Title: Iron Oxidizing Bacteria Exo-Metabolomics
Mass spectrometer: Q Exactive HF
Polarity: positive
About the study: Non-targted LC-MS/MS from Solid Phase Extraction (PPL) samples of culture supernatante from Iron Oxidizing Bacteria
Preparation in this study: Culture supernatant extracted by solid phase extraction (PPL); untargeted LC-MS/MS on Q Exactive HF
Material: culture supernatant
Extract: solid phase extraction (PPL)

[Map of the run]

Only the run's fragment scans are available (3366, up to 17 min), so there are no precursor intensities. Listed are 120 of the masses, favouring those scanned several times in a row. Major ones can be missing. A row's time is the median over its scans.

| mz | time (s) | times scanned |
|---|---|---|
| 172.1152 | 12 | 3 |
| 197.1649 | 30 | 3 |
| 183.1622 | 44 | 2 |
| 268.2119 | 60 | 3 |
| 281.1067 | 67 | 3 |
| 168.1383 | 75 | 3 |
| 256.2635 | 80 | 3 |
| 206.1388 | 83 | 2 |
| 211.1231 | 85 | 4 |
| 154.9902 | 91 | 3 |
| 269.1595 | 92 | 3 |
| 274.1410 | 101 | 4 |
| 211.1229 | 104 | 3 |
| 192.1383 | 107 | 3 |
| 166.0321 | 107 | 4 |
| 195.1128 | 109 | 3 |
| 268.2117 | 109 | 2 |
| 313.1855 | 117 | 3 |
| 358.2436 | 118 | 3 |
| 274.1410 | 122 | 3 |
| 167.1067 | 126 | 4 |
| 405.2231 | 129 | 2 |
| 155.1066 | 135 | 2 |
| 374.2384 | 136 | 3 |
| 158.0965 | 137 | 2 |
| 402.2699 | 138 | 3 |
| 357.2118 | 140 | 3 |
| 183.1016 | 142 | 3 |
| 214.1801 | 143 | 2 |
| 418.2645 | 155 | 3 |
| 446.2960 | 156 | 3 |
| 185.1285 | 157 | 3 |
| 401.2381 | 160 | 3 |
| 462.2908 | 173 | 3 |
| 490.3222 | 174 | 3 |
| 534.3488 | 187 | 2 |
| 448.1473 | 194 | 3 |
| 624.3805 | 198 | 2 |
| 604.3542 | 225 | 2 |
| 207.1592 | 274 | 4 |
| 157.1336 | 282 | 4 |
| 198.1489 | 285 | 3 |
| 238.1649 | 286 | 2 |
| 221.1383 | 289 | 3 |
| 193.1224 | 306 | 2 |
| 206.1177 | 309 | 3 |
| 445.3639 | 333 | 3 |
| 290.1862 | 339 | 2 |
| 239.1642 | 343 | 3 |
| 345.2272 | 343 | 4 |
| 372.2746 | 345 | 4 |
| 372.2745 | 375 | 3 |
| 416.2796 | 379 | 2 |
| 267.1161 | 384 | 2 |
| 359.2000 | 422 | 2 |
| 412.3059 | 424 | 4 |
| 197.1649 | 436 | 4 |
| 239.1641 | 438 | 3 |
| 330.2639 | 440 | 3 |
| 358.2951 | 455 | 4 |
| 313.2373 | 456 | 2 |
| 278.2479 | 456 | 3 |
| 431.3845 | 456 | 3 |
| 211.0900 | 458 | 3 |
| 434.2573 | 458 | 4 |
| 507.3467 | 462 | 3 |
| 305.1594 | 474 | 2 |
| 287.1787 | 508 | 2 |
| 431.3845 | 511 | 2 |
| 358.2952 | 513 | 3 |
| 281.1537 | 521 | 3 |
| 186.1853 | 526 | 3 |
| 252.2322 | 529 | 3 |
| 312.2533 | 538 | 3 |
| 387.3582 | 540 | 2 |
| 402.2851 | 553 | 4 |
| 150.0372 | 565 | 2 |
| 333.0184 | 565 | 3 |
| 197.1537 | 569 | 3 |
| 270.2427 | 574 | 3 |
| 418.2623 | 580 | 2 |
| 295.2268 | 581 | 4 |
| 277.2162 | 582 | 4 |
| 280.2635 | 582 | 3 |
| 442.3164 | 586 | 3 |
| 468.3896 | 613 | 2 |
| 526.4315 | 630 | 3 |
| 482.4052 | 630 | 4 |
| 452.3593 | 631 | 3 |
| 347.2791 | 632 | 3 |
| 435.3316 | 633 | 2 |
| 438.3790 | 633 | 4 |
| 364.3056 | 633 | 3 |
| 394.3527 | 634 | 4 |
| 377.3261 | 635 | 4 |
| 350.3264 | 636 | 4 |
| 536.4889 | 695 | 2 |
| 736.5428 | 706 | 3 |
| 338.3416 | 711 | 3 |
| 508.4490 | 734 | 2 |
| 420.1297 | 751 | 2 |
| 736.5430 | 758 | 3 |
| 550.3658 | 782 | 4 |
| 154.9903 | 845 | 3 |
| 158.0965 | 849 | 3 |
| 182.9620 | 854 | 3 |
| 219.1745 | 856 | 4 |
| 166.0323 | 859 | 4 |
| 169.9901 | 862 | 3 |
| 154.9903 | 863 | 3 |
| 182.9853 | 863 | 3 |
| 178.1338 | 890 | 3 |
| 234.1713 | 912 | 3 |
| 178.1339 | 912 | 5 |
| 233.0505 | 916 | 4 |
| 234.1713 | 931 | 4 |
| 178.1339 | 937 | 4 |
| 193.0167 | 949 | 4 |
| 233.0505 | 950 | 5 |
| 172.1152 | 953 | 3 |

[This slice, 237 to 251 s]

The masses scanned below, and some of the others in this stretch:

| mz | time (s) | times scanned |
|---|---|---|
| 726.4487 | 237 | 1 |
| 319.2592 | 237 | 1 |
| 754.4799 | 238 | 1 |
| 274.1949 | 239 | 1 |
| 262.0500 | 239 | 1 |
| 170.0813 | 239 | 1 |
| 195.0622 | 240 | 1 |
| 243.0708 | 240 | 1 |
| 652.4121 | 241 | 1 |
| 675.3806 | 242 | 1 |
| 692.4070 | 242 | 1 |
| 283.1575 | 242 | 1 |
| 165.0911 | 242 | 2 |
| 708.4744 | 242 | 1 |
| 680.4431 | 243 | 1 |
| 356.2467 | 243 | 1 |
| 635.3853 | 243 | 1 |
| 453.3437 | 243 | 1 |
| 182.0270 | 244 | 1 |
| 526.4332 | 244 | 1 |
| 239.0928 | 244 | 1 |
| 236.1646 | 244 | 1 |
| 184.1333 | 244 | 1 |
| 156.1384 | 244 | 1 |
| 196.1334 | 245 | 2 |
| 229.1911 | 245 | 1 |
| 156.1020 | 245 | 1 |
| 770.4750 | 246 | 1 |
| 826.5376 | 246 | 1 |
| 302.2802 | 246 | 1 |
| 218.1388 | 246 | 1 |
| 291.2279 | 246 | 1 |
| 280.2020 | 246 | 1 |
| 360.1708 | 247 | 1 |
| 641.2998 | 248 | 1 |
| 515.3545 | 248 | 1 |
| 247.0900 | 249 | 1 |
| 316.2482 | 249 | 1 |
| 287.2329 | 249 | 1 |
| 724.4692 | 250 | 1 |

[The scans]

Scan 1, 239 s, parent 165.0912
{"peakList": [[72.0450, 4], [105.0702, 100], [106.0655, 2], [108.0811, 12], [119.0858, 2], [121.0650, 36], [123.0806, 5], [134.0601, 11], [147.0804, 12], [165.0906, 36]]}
The ion is C10H13O2+.
Annotated peaks: 165.0906 = C10H13O2+ precursor; 147.0804 = C10H11O+ loss of H2O; 123.0806 = C8H11O+ loss of C2H2O; 121.0650 = C8H9O+ loss of C2H4O; 105.0702 = C8H9+ loss of C2H4O2

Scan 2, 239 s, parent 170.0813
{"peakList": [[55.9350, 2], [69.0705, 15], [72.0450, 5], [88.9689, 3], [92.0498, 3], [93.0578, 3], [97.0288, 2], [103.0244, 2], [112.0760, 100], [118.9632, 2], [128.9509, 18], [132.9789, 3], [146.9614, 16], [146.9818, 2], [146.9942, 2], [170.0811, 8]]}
Likely formula C8H11NO3 ([M+H]+, ion C8H12NO3+).
Annotated peaks: 170.0811 = C8H12NO3+ precursor; 112.0760 = C6H10NO+ loss of C2H2O2; 72.0450 = C3H6NO+ loss of C5H6O2; 69.0705 = C5H9+ loss of C3H3NO3

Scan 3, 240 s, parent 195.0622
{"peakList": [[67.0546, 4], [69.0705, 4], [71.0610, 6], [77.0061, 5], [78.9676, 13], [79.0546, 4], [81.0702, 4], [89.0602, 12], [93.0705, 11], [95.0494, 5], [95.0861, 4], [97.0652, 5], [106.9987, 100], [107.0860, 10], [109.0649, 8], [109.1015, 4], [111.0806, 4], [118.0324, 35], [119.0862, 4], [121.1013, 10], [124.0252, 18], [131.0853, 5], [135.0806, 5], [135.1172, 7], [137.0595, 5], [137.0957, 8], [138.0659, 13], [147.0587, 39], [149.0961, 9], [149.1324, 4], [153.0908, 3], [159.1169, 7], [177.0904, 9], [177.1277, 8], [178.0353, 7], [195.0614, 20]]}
Likely formula C6H14N2OS2 ([M+H]+, ion C6H15N2OS2+). Likely class: Carboxylic acids and derivatives.
Annotated peaks: 195.0614 = C6H15N2OS2+ precursor; 178.0353 = C6H12NOS2+ loss of NH3; 147.0587 = C5H11N2OS+ loss of CH4S; 124.0252 = C3H10NS2+ loss of C3H5NO; 118.0324 = C4H8NOS+ loss of C2H7NS; 106.9987 = C3H7S2+ loss of C3H8N2O; 97.0652 = C6H9O+; 95.0494 = C6H7O+; 81.0702 = C6H9+; 79.0546 = C6H7+; 78.9676 = CH3S2+ loss of C5H12N2O; 77.0061 = C2H5OS+ loss of C4H10N2S; 71.0610 = C3H7N2+ loss of C3H8OS2; 67.0546 = C5H7+
Chance of each structure for C6H14N2OS2 [M+H]+: CSSCCNC(=O)CCN (in silico) (21%); none of these (79%)

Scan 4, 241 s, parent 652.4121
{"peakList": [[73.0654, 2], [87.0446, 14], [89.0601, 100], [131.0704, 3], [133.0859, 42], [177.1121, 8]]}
Level 3: C28H58O15 | [M+NH4]+ | HO-PEG14-OH or isomer | C(COCCOCCOCCOCCOCCOCCO)OCCOCCOCCOCCOCCOCCOCCO.
Annotated peaks: 177.1121 = C8H17O4+; 133.0859 = C6H13O3+; 131.0704 = C6H11O3+; 89.0601 = C4H9O2+; 87.0446 = C4H7O2+; 73.0654 = C4H9O+

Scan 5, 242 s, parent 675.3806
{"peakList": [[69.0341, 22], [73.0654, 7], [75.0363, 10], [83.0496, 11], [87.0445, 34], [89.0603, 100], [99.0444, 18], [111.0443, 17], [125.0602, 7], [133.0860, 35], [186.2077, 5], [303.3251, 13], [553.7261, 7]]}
Best ion formula, uncertain: C30H59O16+.
Annotated peaks: 133.0860 = C6H13O3+; 125.0602 = C7H9O2+; 111.0443 = C6H7O2+; 99.0444 = C5H7O2+; 89.0603 = C4H9O2+; 87.0445 = C4H7O2+; 83.0496 = C5H7O+; 73.0654 = C4H9O+; 69.0341 = C4H5O+
Chance of each structure for C30H58O16 [M+H]+: OCCOCCOCCOCCOCCOCCOC1COC2C(OCCOCCOCCOCCOCCOCCO)COC12 (in silico) (7%); OCCOCCOCCOCCOCCOCCOCCOC1COC2C(OCCOCCOCCOCCOCCO)COC12 (in silico) (4%); none of these (89%)

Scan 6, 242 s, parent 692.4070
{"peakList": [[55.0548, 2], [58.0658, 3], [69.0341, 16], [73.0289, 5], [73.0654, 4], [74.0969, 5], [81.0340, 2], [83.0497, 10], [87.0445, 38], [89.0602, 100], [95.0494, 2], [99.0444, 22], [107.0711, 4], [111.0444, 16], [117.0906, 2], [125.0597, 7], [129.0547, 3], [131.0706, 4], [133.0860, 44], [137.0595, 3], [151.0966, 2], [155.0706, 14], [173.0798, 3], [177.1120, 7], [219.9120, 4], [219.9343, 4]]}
Likely formula C30H58O16 ([M+NH4]+, ion C30H62NO16+).
Annotated peaks: 177.1120 = C8H17O4+; 155.0706 = C8H11O3+; 133.0860 = C6H13O3+; 131.0706 = C6H11O3+; 125.0597 = C7H9O2+; 111.0444 = C6H7O2+; 99.0444 = C5H7O2+; 89.0602 = C4H9O2+; 87.0445 = C4H7O2+; 83.0497 = C5H7O+; 73.0289 = C3H5O2+; 69.0341 = C4H5O+

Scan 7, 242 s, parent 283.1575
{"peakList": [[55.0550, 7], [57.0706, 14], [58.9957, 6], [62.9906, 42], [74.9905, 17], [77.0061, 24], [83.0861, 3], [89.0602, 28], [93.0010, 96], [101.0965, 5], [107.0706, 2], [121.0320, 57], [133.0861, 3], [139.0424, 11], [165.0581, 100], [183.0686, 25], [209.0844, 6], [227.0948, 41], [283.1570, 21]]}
Likely formula C12H26O5S ([M+H]+, ion C12H27O5S+).
Annotated peaks: 283.1570 = C12H27O5S+ precursor; 227.0948 = C8H19O5S+ loss of C4H8; 209.0844 = C8H17O4S+ loss of C4H10O; 183.0686 = C6H15O4S+ loss of C6H12O; 165.0581 = C6H13O3S+ loss of C6H14O2; 139.0424 = C4H11O3S+ loss of C8H16O2; 121.0320 = C4H9O2S+ loss of C8H18O3; 101.0965 = C6H13O+ loss of C6H14O4S; 93.0010 = C2H5O2S+ loss of C10H22O3; 89.0602 = C4H9O2+ loss of C8H18O3S; 77.0061 = C2H5OS+; 74.9905 = C2H3OS+; 62.9906 = CH3OS+; 58.9957 = C2H3S+; 57.0706 = C4H9+; 55.0550 = C4H7+
Chance of each structure for C12H26O5S [M+H]+: CCCCOCCOCCOCCS(=O)(=O)CC (in silico) (13%); none of these (87%)

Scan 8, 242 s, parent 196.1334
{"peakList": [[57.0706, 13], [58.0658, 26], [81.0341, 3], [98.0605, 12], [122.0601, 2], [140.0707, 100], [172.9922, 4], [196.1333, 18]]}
The ion is C11H18NO2+.
Annotated peaks: 196.1333 = C11H18NO2+ precursor; 140.0707 = C7H10NO2+ loss of C4H8; 98.0605 = C5H8NO+ loss of C6H10O; 58.0658 = C3H8N+ loss of C8H10O2; 57.0706 = C4H9+ loss of C7H9NO2

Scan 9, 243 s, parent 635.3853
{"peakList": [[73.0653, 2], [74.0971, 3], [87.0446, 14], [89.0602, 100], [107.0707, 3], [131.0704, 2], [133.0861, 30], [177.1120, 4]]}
Comes out with scan 4, and the two masses fit one molecule, C28H58O15, as [M+NH4]+ there and [M+H]+ here. [M+H]+ of C28H58O15, probably HO-PEG14-OH, OCCOCCOCCOCCOCCOCCOCCOCCOCCOCCOCCOCCOCCOCCO. Likely class: Organooxygen compounds.
Annotated peaks: 133.0861 = C6H13O3+ from *CCOCCOCCO; 89.0602 = C4H9O2+ from *CCOCCO; 87.0446 = C4H7O2+
Chance of each structure for C28H58O15 [M+H]+: HO-PEG14-OH, OCCOCCOCCOCCOCCOCCOCCOCCOCCOCCOCCOCCOCCOCCO (83%); none of these (17%)

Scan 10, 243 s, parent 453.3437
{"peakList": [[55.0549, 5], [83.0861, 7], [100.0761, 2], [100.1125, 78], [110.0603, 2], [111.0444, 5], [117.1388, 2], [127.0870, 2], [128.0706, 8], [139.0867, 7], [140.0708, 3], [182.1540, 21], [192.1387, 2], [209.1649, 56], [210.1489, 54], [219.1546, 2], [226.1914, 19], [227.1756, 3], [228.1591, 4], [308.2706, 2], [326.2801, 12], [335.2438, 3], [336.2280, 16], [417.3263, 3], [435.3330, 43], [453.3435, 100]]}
The ion is C24H45N4O4+. Likely class: Lactams.
Annotated peaks: 453.3435 = C24H45N4O4+ precursor; 435.3330 = C24H43N4O3+ loss of H2O; 326.2801 = C18H36N3O2+ loss of C6H9NO2; 227.1756 = C12H23N2O2+; 226.1914 = C12H24N3O+; 210.1489 = C12H20NO2+; 209.1649 = C12H21N2O+; 182.1540 = C11H20NO+; 140.0708 = C7H10NO2+; 139.0867 = C7H11N2O+; 128.0706 = C6H10NO2+; 111.0444 = C6H7O2+; 100.1125 = C6H14N+; 83.0861 = C6H11+; 55.0549 = C4H7+

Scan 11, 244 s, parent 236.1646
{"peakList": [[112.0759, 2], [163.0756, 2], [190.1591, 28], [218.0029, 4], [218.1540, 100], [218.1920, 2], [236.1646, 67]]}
Likely formula C14H21NO2 ([M+H]+, ion C14H22NO2+). Likely class: Pyridines and derivatives.
Annotated peaks: 236.1646 = C14H22NO2+ precursor; 218.1540 = C14H20NO+ loss of H2O; 190.1591 = C13H20N+ loss of CH2O2

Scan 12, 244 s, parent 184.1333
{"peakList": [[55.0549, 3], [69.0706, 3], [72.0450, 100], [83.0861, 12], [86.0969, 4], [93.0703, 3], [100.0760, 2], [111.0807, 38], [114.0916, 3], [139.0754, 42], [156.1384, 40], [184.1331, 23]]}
The ion is C10H18NO2+. Possibly formed in the source.
Annotated peaks: 184.1331 = C10H18NO2+ precursor; 156.1384 = C9H18NO+ loss of CO; 139.0754 = C8H11O2+ loss of C2H7N; 111.0807 = C7H11O+ loss of C3H7NO; 83.0861 = C6H11+ loss of C4H7NO2; 72.0450 = C3H6NO+ loss of C7H12O

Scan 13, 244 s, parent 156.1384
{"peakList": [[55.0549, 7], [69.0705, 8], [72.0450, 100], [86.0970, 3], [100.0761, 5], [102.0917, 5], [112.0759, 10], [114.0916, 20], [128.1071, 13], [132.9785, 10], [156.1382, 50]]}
The ion is C9H18NO+. Possibly formed in the source.
Annotated peaks: 156.1382 = C9H18NO+ precursor; 128.1071 = C7H14NO+ loss of C2H4; 114.0916 = C6H12NO+ loss of C3H6; 112.0759 = C6H10NO+ loss of C3H8; 102.0917 = C5H12NO+ loss of C4H6; 100.0761 = C5H10NO+ loss of C4H8; 72.0450 = C3H6NO+ loss of C6H12; 69.0705 = C5H9+ loss of C4H9NO; 55.0549 = C4H7+ loss of C5H11NO

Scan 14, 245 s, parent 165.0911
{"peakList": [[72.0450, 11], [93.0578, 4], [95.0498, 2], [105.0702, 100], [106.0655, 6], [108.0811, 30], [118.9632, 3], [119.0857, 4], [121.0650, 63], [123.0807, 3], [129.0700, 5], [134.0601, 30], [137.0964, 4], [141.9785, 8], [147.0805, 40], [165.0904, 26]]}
The ion is C10H13O2+.
Annotated peaks: 165.0904 = C10H13O2+ precursor; 147.0805 = C10H11O+ loss of H2O; 129.0700 = C10H9+ loss of 2 H2O; 121.0650 = C8H9O+ loss of C2H4O; 119.0857 = C9H11+ loss of CH2O2; 105.0702 = C8H9+ loss of C2H4O2

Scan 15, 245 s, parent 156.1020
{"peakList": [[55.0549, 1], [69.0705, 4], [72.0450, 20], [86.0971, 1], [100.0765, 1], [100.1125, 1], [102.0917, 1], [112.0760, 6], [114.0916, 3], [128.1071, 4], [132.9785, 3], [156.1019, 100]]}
The ion is C8H14NO2+. Possibly formed in the source.
Annotated peaks: 156.1019 = C8H14NO2+ precursor; 128.1071 = C7H14NO+ loss of CO; 114.0916 = C6H12NO+ loss of C2H2O; 112.0760 = C6H10NO+ loss of C2H4O; 102.0917 = C5H12NO+ loss of C3H2O; 72.0450 = C3H6NO+ loss of C5H8O; 69.0705 = C5H9+ loss of C3H5NO2; 55.0549 = C4H7+ loss of C4H7NO2

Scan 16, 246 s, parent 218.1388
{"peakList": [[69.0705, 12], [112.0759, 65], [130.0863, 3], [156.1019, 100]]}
The ion is C10H20NO4+.
Annotated peaks: 156.1019 = C8H14NO2+ loss of C2H6O2; 112.0759 = C6H10NO+ loss of C4H10O3; 69.0705 = C5H9+ loss of C5H11NO4

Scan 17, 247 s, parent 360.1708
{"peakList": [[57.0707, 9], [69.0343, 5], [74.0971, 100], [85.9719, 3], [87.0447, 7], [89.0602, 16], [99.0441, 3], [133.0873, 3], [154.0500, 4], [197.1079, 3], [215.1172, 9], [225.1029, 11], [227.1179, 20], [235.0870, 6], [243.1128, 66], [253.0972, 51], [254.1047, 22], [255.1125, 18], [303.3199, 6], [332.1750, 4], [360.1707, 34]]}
Candidate ion formulas, none certain: C22H22N3O2+, score 0.61. The first would be C22H21N3O2 as [M+H]+. Under C22H22N3O2+: fragments: 255.1125 C15H15N2O2+, 253.0972 C15H13N2O2+, 243.1128 C14H15N2O2+, 235.0870 C15H11N2O+, 227.1179 C14H15N2O+, 225.1029 C14H13N2O+, 87.0447 C4H7O2+, 74.0971 C4H12N+, 69.0343 C4H5O+, 57.0707 C4H9+. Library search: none.

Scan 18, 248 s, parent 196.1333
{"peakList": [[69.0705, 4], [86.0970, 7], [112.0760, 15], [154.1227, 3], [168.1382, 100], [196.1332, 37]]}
The ion is C11H18NO2+.
Annotated peaks: 196.1332 = C11H18NO2+ precursor; 168.1382 = C10H18NO+ loss of CO; 112.0760 = C6H10NO+ loss of C5H8O; 86.0970 = C5H12N+ loss of C6H6O2; 69.0705 = C5H9+ loss of C6H9NO2

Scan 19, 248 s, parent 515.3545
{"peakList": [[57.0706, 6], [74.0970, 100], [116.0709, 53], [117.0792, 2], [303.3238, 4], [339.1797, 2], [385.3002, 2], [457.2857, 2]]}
Low-mass fragments fit 116.0709 C5H10NO2+, 74.0970 C4H12N+. Formula: undetermined. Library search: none.

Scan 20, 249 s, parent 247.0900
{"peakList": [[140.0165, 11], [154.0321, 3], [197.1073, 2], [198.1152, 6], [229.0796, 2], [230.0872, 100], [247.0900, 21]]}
Likely formula C13H14N2OS ([M+H]+, ion C13H15N2OS+).
Annotated peaks: 247.0900 = C13H15N2OS+ precursor; 230.0872 = C13H14N2S+•; 140.0165 = C6H6NOS+ loss of C7H9N

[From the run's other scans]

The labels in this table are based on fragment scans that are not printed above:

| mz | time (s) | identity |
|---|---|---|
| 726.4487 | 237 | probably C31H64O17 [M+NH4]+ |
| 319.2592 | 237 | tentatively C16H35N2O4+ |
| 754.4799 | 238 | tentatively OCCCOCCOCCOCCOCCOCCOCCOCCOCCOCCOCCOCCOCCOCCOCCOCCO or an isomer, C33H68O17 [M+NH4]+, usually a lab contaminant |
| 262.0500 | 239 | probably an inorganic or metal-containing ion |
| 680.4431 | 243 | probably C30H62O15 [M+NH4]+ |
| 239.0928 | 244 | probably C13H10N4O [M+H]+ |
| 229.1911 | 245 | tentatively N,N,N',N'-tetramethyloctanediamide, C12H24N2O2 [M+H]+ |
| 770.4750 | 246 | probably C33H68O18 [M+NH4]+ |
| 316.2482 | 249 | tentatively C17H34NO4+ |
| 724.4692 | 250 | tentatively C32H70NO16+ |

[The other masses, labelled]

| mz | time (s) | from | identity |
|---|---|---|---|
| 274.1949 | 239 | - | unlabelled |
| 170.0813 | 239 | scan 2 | probably C8H11NO3 [M+H]+ |
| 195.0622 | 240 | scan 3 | probably C6H14N2OS2 [M+H]+ |
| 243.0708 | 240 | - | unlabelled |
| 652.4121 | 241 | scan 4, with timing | probably [M+NH4]+ of the molecule that gives 635.3853 (likely HO-PEG14-OH), usually a lab contaminant |
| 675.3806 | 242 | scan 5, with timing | probably [M+H]+ of the molecule that gives 692.4070 (C30H58O16), in a PEG-type series, so probably a contaminant |
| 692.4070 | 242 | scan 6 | probably C30H58O16 [M+NH4]+, in a PEG-type series, so probably a contaminant |
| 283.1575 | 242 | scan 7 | probably C12H26O5S [M+H]+ |
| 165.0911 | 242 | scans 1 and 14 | C10H13O2+ |
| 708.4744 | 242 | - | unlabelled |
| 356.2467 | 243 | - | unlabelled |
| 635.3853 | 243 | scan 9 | likely HO-PEG14-OH, C28H58O15 [M+H]+, usually a lab contaminant |
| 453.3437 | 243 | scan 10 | C24H45N4O4+ |
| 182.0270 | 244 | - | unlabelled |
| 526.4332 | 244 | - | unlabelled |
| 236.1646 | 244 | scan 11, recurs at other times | probably C14H21NO2 [M+H]+ (perhaps background, or a peak's tail) |
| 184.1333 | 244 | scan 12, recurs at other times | C10H18NO2+ (perhaps background, or a peak's tail) |
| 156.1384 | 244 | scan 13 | C9H18NO+ |
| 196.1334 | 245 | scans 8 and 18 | C11H18NO2+ |
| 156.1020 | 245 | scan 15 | C8H14NO2+ |
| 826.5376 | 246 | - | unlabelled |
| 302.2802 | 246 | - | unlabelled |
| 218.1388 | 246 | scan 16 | C10H20NO4+ |
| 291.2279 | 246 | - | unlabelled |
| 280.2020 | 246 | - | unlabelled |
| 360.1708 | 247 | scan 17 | unlabelled |
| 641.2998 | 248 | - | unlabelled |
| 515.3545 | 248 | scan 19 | unlabelled |
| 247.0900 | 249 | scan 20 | probably C13H14N2OS [M+H]+ |
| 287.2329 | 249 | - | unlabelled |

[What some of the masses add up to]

- At 242 s, 2 masses probably come from one molecule, C30H58O16, in a PEG-type series, so probably a contaminant: 692.4070 [M+NH4]+ and 675.3806 [M+H]+.
- At 243 s, 2 masses probably come from one molecule, likely HO-PEG14-OH (C28H58O15), usually a lab contaminant: 635.3853 [M+H]+ and 652.4121 [M+NH4]+.